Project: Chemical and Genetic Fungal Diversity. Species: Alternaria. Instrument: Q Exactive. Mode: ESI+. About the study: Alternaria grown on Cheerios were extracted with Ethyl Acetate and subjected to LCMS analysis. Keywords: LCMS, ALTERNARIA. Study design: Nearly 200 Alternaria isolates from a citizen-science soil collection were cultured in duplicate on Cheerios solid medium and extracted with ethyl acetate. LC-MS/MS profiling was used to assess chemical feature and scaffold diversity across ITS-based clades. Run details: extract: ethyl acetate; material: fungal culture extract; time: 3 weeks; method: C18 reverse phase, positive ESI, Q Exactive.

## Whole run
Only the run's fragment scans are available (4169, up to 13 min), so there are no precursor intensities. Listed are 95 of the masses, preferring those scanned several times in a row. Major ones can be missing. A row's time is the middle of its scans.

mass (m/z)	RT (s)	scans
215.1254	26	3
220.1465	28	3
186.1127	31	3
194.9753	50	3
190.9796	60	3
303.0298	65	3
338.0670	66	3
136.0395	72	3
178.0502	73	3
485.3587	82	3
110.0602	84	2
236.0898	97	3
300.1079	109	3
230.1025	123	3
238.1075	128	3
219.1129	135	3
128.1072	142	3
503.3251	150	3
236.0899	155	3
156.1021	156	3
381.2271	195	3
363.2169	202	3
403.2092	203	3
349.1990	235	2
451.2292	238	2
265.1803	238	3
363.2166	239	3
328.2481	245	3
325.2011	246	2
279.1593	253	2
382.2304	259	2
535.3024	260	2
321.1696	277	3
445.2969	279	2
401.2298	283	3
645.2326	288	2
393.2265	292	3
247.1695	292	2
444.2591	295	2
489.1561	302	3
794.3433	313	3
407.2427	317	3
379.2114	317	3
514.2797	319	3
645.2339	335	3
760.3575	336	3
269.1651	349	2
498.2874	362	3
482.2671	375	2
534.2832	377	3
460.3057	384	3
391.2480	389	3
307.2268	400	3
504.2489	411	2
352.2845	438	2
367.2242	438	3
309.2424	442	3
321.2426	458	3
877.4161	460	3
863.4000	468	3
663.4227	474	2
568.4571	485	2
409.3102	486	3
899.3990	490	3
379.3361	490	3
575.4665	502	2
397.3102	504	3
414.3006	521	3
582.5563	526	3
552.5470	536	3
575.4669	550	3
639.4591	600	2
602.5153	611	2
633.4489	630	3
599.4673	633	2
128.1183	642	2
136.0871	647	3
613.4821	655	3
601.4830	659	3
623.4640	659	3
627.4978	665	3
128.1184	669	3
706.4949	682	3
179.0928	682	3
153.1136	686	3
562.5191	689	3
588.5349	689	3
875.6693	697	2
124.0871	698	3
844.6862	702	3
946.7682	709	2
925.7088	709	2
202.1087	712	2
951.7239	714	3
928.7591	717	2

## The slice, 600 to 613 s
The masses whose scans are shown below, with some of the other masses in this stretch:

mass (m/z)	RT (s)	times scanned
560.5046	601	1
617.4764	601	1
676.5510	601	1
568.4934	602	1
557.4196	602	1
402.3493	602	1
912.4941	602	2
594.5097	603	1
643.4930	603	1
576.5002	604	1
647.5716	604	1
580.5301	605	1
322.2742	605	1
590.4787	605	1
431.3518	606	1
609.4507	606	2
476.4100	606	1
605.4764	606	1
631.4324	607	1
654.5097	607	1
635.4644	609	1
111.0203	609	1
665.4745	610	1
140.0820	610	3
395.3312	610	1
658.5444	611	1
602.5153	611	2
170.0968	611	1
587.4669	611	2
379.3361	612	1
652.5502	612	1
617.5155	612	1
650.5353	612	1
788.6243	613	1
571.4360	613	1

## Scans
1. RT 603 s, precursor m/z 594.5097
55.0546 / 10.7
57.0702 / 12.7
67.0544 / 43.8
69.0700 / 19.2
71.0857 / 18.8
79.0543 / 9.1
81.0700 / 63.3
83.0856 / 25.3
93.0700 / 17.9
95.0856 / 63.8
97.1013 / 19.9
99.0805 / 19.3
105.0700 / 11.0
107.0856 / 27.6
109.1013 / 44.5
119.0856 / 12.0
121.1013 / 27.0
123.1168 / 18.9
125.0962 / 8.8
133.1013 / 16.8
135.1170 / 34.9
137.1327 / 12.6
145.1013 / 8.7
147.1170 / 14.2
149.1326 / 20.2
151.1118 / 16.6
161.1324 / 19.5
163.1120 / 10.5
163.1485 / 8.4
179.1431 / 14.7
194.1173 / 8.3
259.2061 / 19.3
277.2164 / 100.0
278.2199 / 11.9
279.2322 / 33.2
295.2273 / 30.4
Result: Likely formula C36H64O5 ([M+NH4]+, ion C36H68NO5+).
Peak assignments: 295.2273: C18H31O3+; 279.2322: C18H31O2+; 277.2164: C18H29O2+; 259.2061: C18H27O+; 194.1173: C11H16NO2+; 179.1431: C12H19O+; 163.1485: C12H19+; 163.1120: C11H15O+; 161.1324: C12H17+; 151.1118: C10H15O+; 149.1326: C11H17+; 147.1170: C11H15+; 145.1013: C11H13+; 137.1327: C10H17+; 135.1170: C10H15+; 133.1013: C10H13+; 125.0962: C8H13O+; 123.1168: C9H15+; 119.0856: C9H11+; 109.1013: C8H13+; 107.0856: C8H11+; 105.0700: C8H9+; 99.0805: C6H11O+; 97.1013: C7H13+; 95.0856: C7H11+; 93.0700: C7H9+; 83.0856: C6H11+; 81.0700: C6H9+; 79.0543: C6H7+; 71.0857: C5H11+; 69.0700: C5H9+; 67.0544: C5H7+; 57.0702: C4H9+; 55.0546: C4H7+

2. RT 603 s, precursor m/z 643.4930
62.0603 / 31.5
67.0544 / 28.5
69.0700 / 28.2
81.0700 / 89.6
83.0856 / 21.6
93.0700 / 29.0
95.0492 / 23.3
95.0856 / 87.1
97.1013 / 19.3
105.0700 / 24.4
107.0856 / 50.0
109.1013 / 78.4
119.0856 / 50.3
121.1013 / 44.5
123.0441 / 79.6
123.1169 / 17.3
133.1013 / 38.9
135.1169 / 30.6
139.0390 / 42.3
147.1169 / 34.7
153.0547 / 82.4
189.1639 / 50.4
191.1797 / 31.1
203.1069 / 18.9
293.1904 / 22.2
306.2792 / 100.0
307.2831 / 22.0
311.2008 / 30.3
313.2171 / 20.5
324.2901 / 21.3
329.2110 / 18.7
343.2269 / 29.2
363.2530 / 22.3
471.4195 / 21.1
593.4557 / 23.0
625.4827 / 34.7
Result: Ion formula probably C40H67O6+.
Peak assignments: 625.4827: C40H65O5+ (loss of H2O); 593.4557: C39H61O4+; 471.4195: C32H55O2+; 363.2530: C22H35O4+; 343.2269: C22H31O3+; 329.2110: C21H29O3+; 313.2171: C21H29O2+; 311.2008: C21H27O2+; 293.1904: C21H25O+; 203.1069: C13H15O2+; 191.1797: C14H23+; 189.1639: C14H21+; 153.0547: C8H9O3+; 147.1169: C11H15+; 139.0390: C7H7O3+; 135.1169: C10H15+; 133.1013: C10H13+; 123.1169: C9H15+; 123.0441: C7H7O2+; 119.0856: C9H11+; 109.1013: C8H13+; 107.0856: C8H11+; 105.0700: C8H9+; 97.1013: C7H13+; 95.0856: C7H11+; 95.0492: C6H7O+; 93.0700: C7H9+; 83.0856: C6H11+; 81.0700: C6H9+; 69.0700: C5H9+; 67.0544: C5H7+

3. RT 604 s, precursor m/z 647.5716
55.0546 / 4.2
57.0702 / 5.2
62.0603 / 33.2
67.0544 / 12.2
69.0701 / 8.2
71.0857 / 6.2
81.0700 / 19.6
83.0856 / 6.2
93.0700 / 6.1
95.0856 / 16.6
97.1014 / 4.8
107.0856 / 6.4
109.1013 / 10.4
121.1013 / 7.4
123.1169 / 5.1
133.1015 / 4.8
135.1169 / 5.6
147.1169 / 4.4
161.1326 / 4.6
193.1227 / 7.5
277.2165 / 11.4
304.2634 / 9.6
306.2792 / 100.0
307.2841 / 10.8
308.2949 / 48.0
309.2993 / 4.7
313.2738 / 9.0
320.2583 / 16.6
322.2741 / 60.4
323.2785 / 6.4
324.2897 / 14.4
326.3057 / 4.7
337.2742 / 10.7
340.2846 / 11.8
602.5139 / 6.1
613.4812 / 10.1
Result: Ion formula probably C40H75N2O4+. Another ion of the same compound would help confirm this.
Peak assignments: 602.5139: C38H68NO4+ (loss of C2H7N); 340.2846: C20H38NO3+; 337.2742: C21H37O3+; 326.3057: C20H40NO2+; 324.2897: C20H38NO2+; 322.2741: C20H36NO2+; 320.2583: C20H34NO2+; 313.2738: C19H37O3+; 308.2949: C20H38NO+; 306.2792: C20H36NO+; 304.2634: C20H34NO+; 277.2165: C18H29O2+; 193.1227: C12H17O2+; 161.1326: C12H17+; 147.1169: C11H15+; 135.1169: C10H15+; 133.1015: C10H13+; 123.1169: C9H15+; 109.1013: C8H13+; 107.0856: C8H11+; 97.1014: C7H13+; 95.0856: C7H11+; 93.0700: C7H9+; 83.0856: C6H11+; 81.0700: C6H9+; 71.0857: C5H11+; 69.0701: C5H9+; 67.0544: C5H7+; 62.0603: C2H8NO+; 57.0702: C4H9+; 55.0546: C4H7+

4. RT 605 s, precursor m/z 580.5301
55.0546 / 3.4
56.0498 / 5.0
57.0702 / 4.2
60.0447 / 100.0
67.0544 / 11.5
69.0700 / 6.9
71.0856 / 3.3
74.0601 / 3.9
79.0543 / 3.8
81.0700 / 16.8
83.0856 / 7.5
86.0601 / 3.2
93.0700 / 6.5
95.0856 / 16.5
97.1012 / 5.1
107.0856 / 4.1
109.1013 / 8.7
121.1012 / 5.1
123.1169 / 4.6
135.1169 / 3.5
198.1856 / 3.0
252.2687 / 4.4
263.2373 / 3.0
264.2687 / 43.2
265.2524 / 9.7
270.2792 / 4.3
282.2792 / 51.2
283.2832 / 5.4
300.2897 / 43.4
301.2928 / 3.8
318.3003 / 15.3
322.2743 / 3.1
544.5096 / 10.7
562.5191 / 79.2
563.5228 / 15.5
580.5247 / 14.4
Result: A weak lead: Cer 36:2;O3, C36H69NO4, [M+H]+.
Peak assignments: 580.5247: precursor; 562.5191: C36H68NO3+ (loss of H2O); 544.5096: C36H66NO2+ (loss of 2 H2O); 318.3003: C18H40NO3+; 300.2897: C18H38NO2+; 282.2792: C18H36NO+; 270.2792: C17H36NO+; 265.2524: C18H33O+; 264.2687: C18H34N+; 252.2687: C17H34N+; 123.1169: C9H15+; 109.1013: C8H13+; 107.0856: C8H11+; 97.1012: C7H13+; 95.0856: C7H11+; 93.0700: C7H9+; 83.0856: C6H11+; 81.0700: C6H9+; 69.0700: C5H9+; 67.0544: C5H7+; 60.0447: C2H6NO+; 57.0702: C4H9+; 56.0498: C3H6N+

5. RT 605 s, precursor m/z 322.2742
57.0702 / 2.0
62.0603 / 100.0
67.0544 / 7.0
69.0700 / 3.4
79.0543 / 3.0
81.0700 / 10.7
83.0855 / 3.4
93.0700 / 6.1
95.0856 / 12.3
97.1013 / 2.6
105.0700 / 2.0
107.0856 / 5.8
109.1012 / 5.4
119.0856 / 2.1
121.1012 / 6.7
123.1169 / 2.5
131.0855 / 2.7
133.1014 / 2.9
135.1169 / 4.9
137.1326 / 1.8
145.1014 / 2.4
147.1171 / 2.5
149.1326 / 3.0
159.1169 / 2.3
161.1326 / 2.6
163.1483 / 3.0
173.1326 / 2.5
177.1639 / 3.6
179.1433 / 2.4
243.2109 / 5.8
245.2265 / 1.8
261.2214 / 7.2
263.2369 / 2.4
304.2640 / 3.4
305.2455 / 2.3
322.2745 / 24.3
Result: Ion formula C20H36NO2+; adduct and structure open. Class: Organonitrogen compounds.
Peak assignments: 322.2745: precursor; 261.2214: C18H29O+ (loss of C2H7NO); 243.2109: C18H27+; 135.1169: C10H15+; 109.1012: C8H13+; 107.0856: C8H11+; 95.0856: C7H11+; 93.0700: C7H9+; 81.0700: C6H9+; 67.0544: C5H7+; 62.0603: C2H8NO+

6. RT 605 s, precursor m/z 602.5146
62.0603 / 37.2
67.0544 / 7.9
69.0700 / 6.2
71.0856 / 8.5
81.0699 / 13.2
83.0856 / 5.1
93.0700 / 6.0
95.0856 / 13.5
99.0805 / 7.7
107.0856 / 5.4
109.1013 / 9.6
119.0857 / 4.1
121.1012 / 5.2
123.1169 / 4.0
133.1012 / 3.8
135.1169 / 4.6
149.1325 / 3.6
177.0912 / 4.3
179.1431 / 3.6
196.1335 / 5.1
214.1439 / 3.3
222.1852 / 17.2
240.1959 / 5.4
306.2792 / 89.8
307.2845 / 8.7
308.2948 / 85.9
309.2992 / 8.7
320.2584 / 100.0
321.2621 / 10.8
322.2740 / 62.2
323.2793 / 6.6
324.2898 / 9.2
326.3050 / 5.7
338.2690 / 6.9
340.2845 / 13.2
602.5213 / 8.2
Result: Ion formula probably C38H68NO4+. A better scan would help confirm this.
Peak assignments: 602.5213: precursor; 340.2845: C20H38NO3+; 338.2690: C20H36NO3+; 326.3050: C20H40NO2+; 324.2898: C20H38NO2+; 322.2740: C20H36NO2+; 320.2584: C20H34NO2+; 308.2948: C20H38NO+; 306.2792: C20H36NO+; 240.1959: C14H26NO2+; 222.1852: C14H24NO+; 196.1335: C11H18NO2+; 177.0912: C11H13O2+; 135.1169: C10H15+; 119.0857: C9H11+; 109.1013: C8H13+; 107.0856: C8H11+; 99.0805: C6H11O+; 95.0856: C7H11+; 93.0700: C7H9+; 83.0856: C6H11+; 81.0699: C6H9+; 71.0856: C5H11+; 69.0700: C5H9+; 67.0544: C5H7+; 62.0603: C2H8NO+

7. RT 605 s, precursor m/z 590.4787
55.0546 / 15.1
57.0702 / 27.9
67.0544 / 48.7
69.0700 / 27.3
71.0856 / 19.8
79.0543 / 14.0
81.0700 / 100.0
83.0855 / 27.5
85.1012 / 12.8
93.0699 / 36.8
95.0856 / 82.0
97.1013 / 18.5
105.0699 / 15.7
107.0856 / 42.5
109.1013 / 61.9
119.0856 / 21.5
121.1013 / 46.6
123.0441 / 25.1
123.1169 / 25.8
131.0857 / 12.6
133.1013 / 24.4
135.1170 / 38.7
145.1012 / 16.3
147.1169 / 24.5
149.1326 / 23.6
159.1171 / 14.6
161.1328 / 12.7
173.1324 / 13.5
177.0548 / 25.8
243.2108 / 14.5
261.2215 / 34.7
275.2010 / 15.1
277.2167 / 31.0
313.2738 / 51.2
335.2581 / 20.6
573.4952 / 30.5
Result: Ion formula probably C36H64NO5+.
Peak assignments: 335.2581: C21H35O3+; 313.2738: C19H37O3+; 277.2167: C18H29O2+; 275.2010: C18H27O2+; 261.2215: C18H29O+; 243.2108: C18H27+; 177.0548: C10H9O3+; 173.1324: C13H17+; 161.1328: C12H17+; 159.1171: C12H15+; 149.1326: C11H17+; 147.1169: C11H15+; 145.1012: C11H13+; 135.1170: C10H15+; 133.1013: C10H13+; 131.0857: C10H11+; 123.1169: C9H15+; 123.0441: C7H7O2+; 119.0856: C9H11+; 109.1013: C8H13+; 107.0856: C8H11+; 105.0699: C8H9+; 97.1013: C7H13+; 95.0856: C7H11+; 93.0699: C7H9+; 85.1012: C6H13+; 83.0855: C6H11+; 81.0700: C6H9+; 79.0543: C6H7+; 71.0856: C5H11+; 69.0700: C5H9+; 67.0544: C5H7+; 57.0702: C4H9+; 55.0546: C4H7+

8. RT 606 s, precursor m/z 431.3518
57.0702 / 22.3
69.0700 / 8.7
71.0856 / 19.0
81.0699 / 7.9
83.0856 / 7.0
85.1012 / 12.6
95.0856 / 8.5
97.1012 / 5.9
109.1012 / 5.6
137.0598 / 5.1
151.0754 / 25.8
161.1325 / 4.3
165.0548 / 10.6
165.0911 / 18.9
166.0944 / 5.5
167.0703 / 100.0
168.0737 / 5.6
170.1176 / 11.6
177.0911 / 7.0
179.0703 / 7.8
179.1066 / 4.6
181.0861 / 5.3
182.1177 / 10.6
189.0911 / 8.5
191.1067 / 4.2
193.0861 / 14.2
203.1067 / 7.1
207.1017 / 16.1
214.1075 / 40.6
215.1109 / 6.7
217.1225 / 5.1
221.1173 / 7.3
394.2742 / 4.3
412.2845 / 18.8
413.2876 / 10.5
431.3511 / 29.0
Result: Likely formula C28H46O3 ([M+H]+, ion C28H47O3+).
Peak assignments: 431.3511: precursor; 221.1173: C13H17O3+; 217.1225: C14H17O2+; 207.1017: C12H15O3+; 203.1067: C13H15O2+; 193.0861: C11H13O3+; 191.1067: C12H15O2+; 189.0911: C12H13O2+; 181.0861: C10H13O3+; 179.1066: C11H15O2+; 179.0703: C10H11O3+; 177.0911: C11H13O2+; 167.0703: C9H11O3+; 165.0911: C10H13O2+; 165.0548: C9H9O3+; 161.1325: C12H17+; 151.0754: C9H11O2+; 137.0598: C8H9O2+; 109.1012: C8H13+; 97.1012: C7H13+; 95.0856: C7H11+; 85.1012: C6H13+; 83.0856: C6H11+; 81.0699: C6H9+; 71.0856: C5H11+; 69.0700: C5H9+; 57.0702: C4H9+
Structure candidates for C28H46O3 [M+H]+, most likely first: 0.25 CC(=CCC1=C(O)C(C)=C(C)C(=O)C1=O)CCCC(C)CCCC(C)CCCC(C)C; 0.19 CC1=C(C)C2=C(CCC(C)(CCCC(C)CCCC(C)CCCC(C)C)O2)C(=O)C1=O; 0.03 2-hexadecyl-2,7,8-trimethyl-3,4-dihydrochromene-5,6-dione, CCCCCCCCCCCCCCCCC1(C)CCC2=C(O1)C(C)=C(C)C(=O)C2=O; 0.53 none of these

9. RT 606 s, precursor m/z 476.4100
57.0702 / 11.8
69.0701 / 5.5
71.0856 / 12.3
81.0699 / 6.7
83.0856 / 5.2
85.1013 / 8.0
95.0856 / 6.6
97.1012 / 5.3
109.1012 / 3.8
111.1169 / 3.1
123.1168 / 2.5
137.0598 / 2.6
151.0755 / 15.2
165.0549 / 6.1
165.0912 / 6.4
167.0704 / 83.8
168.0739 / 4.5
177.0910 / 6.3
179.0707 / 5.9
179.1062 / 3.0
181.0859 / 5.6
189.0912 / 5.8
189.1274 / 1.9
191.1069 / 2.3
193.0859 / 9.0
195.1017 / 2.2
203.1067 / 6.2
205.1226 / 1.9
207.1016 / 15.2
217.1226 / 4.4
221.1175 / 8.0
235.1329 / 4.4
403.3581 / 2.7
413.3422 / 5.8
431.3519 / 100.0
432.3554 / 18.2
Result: Ion formula probably C30H54NO3+. The call may need more than this one scan.
Peak assignments: 431.3519: C28H47O3+ (loss of C2H7N); 413.3422: C28H45O2+; 235.1329: C14H19O3+; 221.1175: C13H17O3+; 217.1226: C14H17O2+; 207.1016: C12H15O3+; 203.1067: C13H15O2+; 193.0859: C11H13O3+; 189.0912: C12H13O2+; 181.0859: C10H13O3+; 179.0707: C10H11O3+; 177.0910: C11H13O2+; 167.0704: C9H11O3+; 165.0912: C10H13O2+; 165.0549: C9H9O3+; 151.0755: C9H11O2+; 97.1012: C7H13+; 95.0856: C7H11+; 85.1013: C6H13+; 83.0856: C6H11+; 81.0699: C6H9+; 71.0856: C5H11+; 69.0701: C5H9+; 57.0702: C4H9+

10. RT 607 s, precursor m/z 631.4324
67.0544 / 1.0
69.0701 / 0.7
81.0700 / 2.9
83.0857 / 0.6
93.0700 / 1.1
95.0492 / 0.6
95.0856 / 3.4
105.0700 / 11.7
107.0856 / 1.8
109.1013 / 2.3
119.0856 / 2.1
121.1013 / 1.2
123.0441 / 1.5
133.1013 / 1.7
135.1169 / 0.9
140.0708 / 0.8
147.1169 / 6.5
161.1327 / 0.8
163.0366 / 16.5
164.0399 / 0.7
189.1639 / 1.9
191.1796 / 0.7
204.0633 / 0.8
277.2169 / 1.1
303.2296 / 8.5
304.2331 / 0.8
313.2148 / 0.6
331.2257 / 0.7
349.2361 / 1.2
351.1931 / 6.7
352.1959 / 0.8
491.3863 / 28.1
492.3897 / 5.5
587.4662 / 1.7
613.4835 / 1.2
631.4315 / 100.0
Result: Likely formula C39H60O5 ([M+Na]+, ion C39H60NaO5+).
Peak assignments: 631.4315: precursor; 491.3863: C32H52NaO2+; 351.1931: C21H28NaO3+; 349.2361: C19H34NaO4+; 303.2296: C18H32NaO2+; 277.2169: C18H29O2+; 189.1639: C14H21+; 163.0366: C7H8NaO3+; 147.1169: C11H15+; 133.1013: C10H13+; 123.0441: C7H7O2+; 119.0856: C9H11+; 109.1013: C8H13+; 107.0856: C8H11+; 105.0700: C8H9+; 95.0856: C7H11+; 93.0700: C7H9+; 81.0700: C6H9+

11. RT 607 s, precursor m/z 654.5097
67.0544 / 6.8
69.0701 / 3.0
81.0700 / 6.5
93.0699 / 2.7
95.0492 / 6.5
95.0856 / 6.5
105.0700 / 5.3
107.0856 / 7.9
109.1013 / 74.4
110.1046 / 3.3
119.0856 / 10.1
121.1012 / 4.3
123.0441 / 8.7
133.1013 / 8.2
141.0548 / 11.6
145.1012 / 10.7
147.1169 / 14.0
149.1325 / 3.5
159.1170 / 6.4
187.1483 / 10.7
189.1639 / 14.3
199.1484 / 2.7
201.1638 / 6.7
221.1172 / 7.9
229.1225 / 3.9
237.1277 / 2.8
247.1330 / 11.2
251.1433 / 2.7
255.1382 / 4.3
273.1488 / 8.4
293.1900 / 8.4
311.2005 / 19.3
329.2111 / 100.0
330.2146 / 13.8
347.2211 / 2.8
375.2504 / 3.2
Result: Likely formula C41H64O5 ([M+NH4]+, ion C41H68NO5+).
Peak assignments: 329.2111: C21H29O3+; 311.2005: C21H27O2+; 293.1900: C21H25O+; 273.1488: C17H21O3+; 255.1382: C17H19O2+; 247.1330: C15H19O3+; 221.1172: C13H17O3+; 201.1638: C15H21+; 189.1639: C14H21+; 187.1483: C14H19+; 159.1170: C12H15+; 147.1169: C11H15+; 145.1012: C11H13+; 141.0548: C7H9O3+; 133.1013: C10H13+; 123.0441: C7H7O2+; 119.0856: C9H11+; 109.1013: C8H13+; 107.0856: C8H11+; 105.0700: C8H9+; 95.0856: C7H11+; 95.0492: C6H7O+; 81.0700: C6H9+; 67.0544: C5H7+

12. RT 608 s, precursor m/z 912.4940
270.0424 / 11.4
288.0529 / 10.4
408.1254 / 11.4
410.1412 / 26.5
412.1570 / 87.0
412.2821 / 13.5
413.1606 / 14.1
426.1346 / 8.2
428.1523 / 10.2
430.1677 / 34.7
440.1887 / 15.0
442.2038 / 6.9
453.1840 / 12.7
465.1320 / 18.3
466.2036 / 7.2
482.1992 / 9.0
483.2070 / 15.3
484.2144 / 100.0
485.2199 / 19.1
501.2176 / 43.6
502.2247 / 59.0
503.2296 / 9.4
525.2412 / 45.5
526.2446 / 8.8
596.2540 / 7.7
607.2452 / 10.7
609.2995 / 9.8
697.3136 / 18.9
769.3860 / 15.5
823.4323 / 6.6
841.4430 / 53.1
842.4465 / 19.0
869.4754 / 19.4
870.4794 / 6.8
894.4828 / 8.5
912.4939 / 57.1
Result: Ion formula probably C46H74NO17+. Another ion of the same compound would help confirm this.
Peak assignments: 912.4939: precursor; 894.4828: C46H72NO16+ (loss of H2O); 869.4754: C44H71NO16+•; 769.3860: C38H59NO15+•; 697.3136: C30H51NO17+•; 596.2540: C25H42NO15+; 525.2412: C22H39NO13+•; 501.2176: C20H37O14+; 483.2070: C20H35O13+; 426.1346: C26H20NO5+; 412.2821: C23H40O6+•; 410.1412: C16H26O12+•; 408.1254: C16H24O12+•

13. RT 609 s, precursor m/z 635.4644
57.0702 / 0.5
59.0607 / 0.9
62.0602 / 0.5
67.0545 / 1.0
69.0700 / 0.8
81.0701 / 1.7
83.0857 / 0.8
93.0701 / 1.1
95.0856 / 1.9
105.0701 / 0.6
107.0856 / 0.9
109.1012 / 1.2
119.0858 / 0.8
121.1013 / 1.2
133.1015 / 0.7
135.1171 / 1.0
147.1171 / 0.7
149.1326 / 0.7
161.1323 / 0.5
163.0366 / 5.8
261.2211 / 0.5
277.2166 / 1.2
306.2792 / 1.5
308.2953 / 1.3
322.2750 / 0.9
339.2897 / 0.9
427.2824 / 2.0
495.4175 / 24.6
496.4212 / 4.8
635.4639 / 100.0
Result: Ion formula probably C39H64NaO5+. Another ion of the same compound would help confirm this.
Peak assignments: 635.4639: precursor; 495.4175: C32H56NaO2+; 427.2824: C25H40NaO4+; 277.2166: C18H29O2+; 163.0366: C7H8NaO3+; 135.1171: C10H15+; 109.1012: C8H13+; 95.0856: C7H11+; 93.0701: C7H9+; 81.0701: C6H9+

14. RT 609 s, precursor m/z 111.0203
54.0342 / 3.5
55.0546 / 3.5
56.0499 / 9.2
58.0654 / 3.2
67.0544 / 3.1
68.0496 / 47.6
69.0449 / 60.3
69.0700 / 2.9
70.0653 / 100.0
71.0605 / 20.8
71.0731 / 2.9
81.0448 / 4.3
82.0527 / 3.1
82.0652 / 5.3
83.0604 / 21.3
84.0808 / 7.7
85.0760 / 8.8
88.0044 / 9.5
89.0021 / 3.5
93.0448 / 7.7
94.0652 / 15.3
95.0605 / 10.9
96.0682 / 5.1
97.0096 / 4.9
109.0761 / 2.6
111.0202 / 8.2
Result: No confident match or formula.

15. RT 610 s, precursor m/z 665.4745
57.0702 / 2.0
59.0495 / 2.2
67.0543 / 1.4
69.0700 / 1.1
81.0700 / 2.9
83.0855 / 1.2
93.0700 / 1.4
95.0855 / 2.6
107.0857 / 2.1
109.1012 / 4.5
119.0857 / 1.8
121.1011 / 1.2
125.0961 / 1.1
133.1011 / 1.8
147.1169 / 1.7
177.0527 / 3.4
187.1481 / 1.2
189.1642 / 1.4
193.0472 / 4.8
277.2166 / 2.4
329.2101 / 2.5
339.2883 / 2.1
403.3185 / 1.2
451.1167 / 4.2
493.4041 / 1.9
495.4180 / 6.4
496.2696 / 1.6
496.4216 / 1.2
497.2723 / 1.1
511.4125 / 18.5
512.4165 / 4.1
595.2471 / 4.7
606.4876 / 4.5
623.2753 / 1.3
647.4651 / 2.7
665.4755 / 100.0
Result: Ion formula probably C40H66NaO6+. Another ion of the same compound would help confirm this.
Peak assignments: 665.4755: precursor; 647.4651: C40H64NaO5+ (loss of H2O); 511.4125: C32H56NaO3+; 495.4180: C32H56NaO2+; 493.4041: C34H53O2+; 403.3185: C24H44NaO3+; 339.2883: C19H40NaO3+; 277.2166: C18H29O2+; 193.0472: C8H10NaO4+; 189.1642: C14H21+; 187.1481: C14H19+; 177.0527: C8H10NaO3+; 147.1169: C11H15+; 133.1011: C10H13+; 125.0961: C8H13O+; 119.0857: C9H11+; 109.1012: C8H13+; 107.0857: C8H11+; 95.0855: C7H11+; 93.0700: C7H9+; 83.0855: C6H11+; 81.0700: C6H9+; 69.0700: C5H9+; 67.0543: C5H7+; 59.0495: C3H7O+; 57.0702: C4H9+

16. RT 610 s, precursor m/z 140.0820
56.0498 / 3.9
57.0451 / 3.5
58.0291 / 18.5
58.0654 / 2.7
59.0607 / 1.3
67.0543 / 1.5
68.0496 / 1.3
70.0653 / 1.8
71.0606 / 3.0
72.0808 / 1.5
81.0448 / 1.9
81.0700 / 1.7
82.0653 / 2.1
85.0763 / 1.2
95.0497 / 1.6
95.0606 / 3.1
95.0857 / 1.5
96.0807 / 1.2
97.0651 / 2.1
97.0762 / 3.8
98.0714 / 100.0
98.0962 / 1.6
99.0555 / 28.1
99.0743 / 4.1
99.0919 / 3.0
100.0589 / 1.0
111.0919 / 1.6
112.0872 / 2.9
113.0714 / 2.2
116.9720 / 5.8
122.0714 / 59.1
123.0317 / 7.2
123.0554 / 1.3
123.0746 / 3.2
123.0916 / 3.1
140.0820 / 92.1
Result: Ion formula C6H10N3O+; adduct and structure open.
Peak assignments: 140.0820: precursor; 122.0714: C6H8N3+ (loss of H2O); 99.0555: C4H7N2O+ (loss of C2H3N); 98.0714: C4H8N3+ (loss of C2H2O); 58.0291: C2H4NO+ (loss of C4H6N2)

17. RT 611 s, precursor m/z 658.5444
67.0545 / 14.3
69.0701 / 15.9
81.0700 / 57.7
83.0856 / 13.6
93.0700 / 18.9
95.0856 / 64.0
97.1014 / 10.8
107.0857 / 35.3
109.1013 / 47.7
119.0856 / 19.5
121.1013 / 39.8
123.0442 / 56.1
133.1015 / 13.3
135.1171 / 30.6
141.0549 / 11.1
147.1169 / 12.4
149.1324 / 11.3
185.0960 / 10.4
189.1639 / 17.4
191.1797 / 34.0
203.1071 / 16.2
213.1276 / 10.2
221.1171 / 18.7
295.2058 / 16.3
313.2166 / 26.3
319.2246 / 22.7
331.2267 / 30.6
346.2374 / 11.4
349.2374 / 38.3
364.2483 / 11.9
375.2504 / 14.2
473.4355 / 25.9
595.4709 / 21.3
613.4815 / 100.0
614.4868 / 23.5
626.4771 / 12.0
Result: Small ions: 149.1324 C11H17+, 147.1169 C11H15+, 141.0549 C7H9O3+, 135.1171 C10H15+, 133.1015 C10H13+, 123.0442 C7H7O2+, 119.0856 C9H11+, 109.1013 C8H13+, 107.0857 C8H11+, 97.1014 C7H13+, 95.0856 C7H11+, 93.0700 C7H9+, 83.0856 C6H11+, 81.0700 C6H9+, 69.0701 C5H9+, 67.0545 C5H7+.

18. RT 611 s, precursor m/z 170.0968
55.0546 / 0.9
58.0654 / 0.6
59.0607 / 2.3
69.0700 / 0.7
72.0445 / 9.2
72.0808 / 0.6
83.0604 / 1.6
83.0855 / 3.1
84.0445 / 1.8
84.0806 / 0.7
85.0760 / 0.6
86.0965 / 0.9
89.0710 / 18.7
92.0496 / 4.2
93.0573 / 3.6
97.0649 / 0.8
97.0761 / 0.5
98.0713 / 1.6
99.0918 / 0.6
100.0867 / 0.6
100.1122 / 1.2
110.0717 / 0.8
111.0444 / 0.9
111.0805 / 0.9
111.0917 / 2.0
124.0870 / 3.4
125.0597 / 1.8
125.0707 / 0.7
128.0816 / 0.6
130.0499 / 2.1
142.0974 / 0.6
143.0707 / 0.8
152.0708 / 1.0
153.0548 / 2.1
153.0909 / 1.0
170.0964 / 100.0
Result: Ion formula probably C12H12N+. A better scan would help confirm this.

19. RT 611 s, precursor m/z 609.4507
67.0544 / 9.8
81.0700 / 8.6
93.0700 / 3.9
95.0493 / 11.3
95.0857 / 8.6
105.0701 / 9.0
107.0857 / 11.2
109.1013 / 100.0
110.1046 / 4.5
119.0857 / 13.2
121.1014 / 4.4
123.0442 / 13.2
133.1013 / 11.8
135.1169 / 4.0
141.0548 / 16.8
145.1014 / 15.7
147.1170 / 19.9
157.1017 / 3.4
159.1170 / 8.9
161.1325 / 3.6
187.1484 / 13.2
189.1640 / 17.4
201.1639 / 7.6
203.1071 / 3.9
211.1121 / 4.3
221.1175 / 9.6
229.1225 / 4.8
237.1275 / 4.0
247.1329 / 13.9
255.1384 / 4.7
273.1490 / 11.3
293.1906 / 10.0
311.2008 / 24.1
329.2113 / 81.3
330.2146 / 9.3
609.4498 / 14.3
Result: Comes out with scan 10, and the two masses fit one molecule, C39H60O5, as [M+Na]+ there and [M+H]+ here. From this scan alone: Ion formula probably C37H62NaO5+. Another ion of the same compound would help confirm this.
Peak assignments: 609.4498: precursor; 329.2113: C21H29O3+; 311.2008: C21H27O2+; 293.1906: C21H25O+; 273.1490: C17H21O3+; 255.1384: C17H19O2+; 247.1329: C15H19O3+; 237.1275: C17H17O+; 229.1225: C15H17O2+; 221.1175: C13H17O3+; 211.1121: C15H15O+; 201.1639: C15H21+; 189.1640: C14H21+; 187.1484: C14H19+; 159.1170: C12H15+; 147.1170: C11H15+; 145.1014: C11H13+; 141.0548: C7H9O3+; 135.1169: C10H15+; 133.1013: C10H13+; 123.0442: C7H7O2+; 119.0857: C9H11+; 109.1013: C8H13+; 107.0857: C8H11+; 105.0701: C8H9+; 95.0857: C7H11+; 95.0493: C6H7O+; 81.0700: C6H9+; 67.0544: C5H7+

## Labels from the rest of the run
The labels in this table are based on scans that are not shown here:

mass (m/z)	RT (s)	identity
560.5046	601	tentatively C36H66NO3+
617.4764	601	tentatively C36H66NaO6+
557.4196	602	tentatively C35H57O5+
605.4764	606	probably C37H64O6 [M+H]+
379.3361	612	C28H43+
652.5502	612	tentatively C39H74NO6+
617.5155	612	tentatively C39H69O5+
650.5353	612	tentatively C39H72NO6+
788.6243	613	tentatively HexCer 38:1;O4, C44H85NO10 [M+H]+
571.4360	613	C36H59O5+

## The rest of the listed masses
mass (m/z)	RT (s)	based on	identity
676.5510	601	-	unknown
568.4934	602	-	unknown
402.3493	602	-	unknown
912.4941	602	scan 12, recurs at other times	tentatively C46H74NO17+ (perhaps background, or a peak's tail)
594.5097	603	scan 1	probably C36H64O5 [M+NH4]+
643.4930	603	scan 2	tentatively C40H67O6+
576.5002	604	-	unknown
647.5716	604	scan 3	tentatively C40H75N2O4+
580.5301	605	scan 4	tentatively Cer 36:2;O3, C36H69NO4 [M+H]+
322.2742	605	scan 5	C20H36NO2+
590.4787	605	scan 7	tentatively C36H64NO5+
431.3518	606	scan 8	probably C28H46O3 [M+H]+
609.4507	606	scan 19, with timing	tentatively C37H62NaO5+, though it may just be [M+H]+ of the molecule that gives 631.4324 (C39H60O5)
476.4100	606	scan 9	tentatively C30H54NO3+
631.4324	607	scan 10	probably C39H60O5 [M+Na]+
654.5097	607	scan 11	probably C41H64O5 [M+NH4]+
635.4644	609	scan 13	tentatively C39H64NaO5+
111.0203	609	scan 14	unknown
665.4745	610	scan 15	tentatively C40H66NaO6+
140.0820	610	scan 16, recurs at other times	C6H10N3O+ (perhaps background, or a peak's tail)
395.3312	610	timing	probably [M+H-2H2O]+ of the molecule that gives 431.3518 (C28H46O3)
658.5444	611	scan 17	unknown
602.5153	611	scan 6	tentatively C38H68NO4+
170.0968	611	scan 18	tentatively C12H12N+
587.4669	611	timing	probably [M+H-H2O]+ of the molecule that gives 605.4764 (C37H64O6)

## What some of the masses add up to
- At 606 s, 2 masses probably come from one molecule, C28H46O3: 431.3518 [M+H]+ and 395.3312 [M+H-2H2O]+.
- At 606 s, 2 masses probably come from one molecule, C37H64O6: 605.4764 [M+H]+ and 587.4669 [M+H-H2O]+.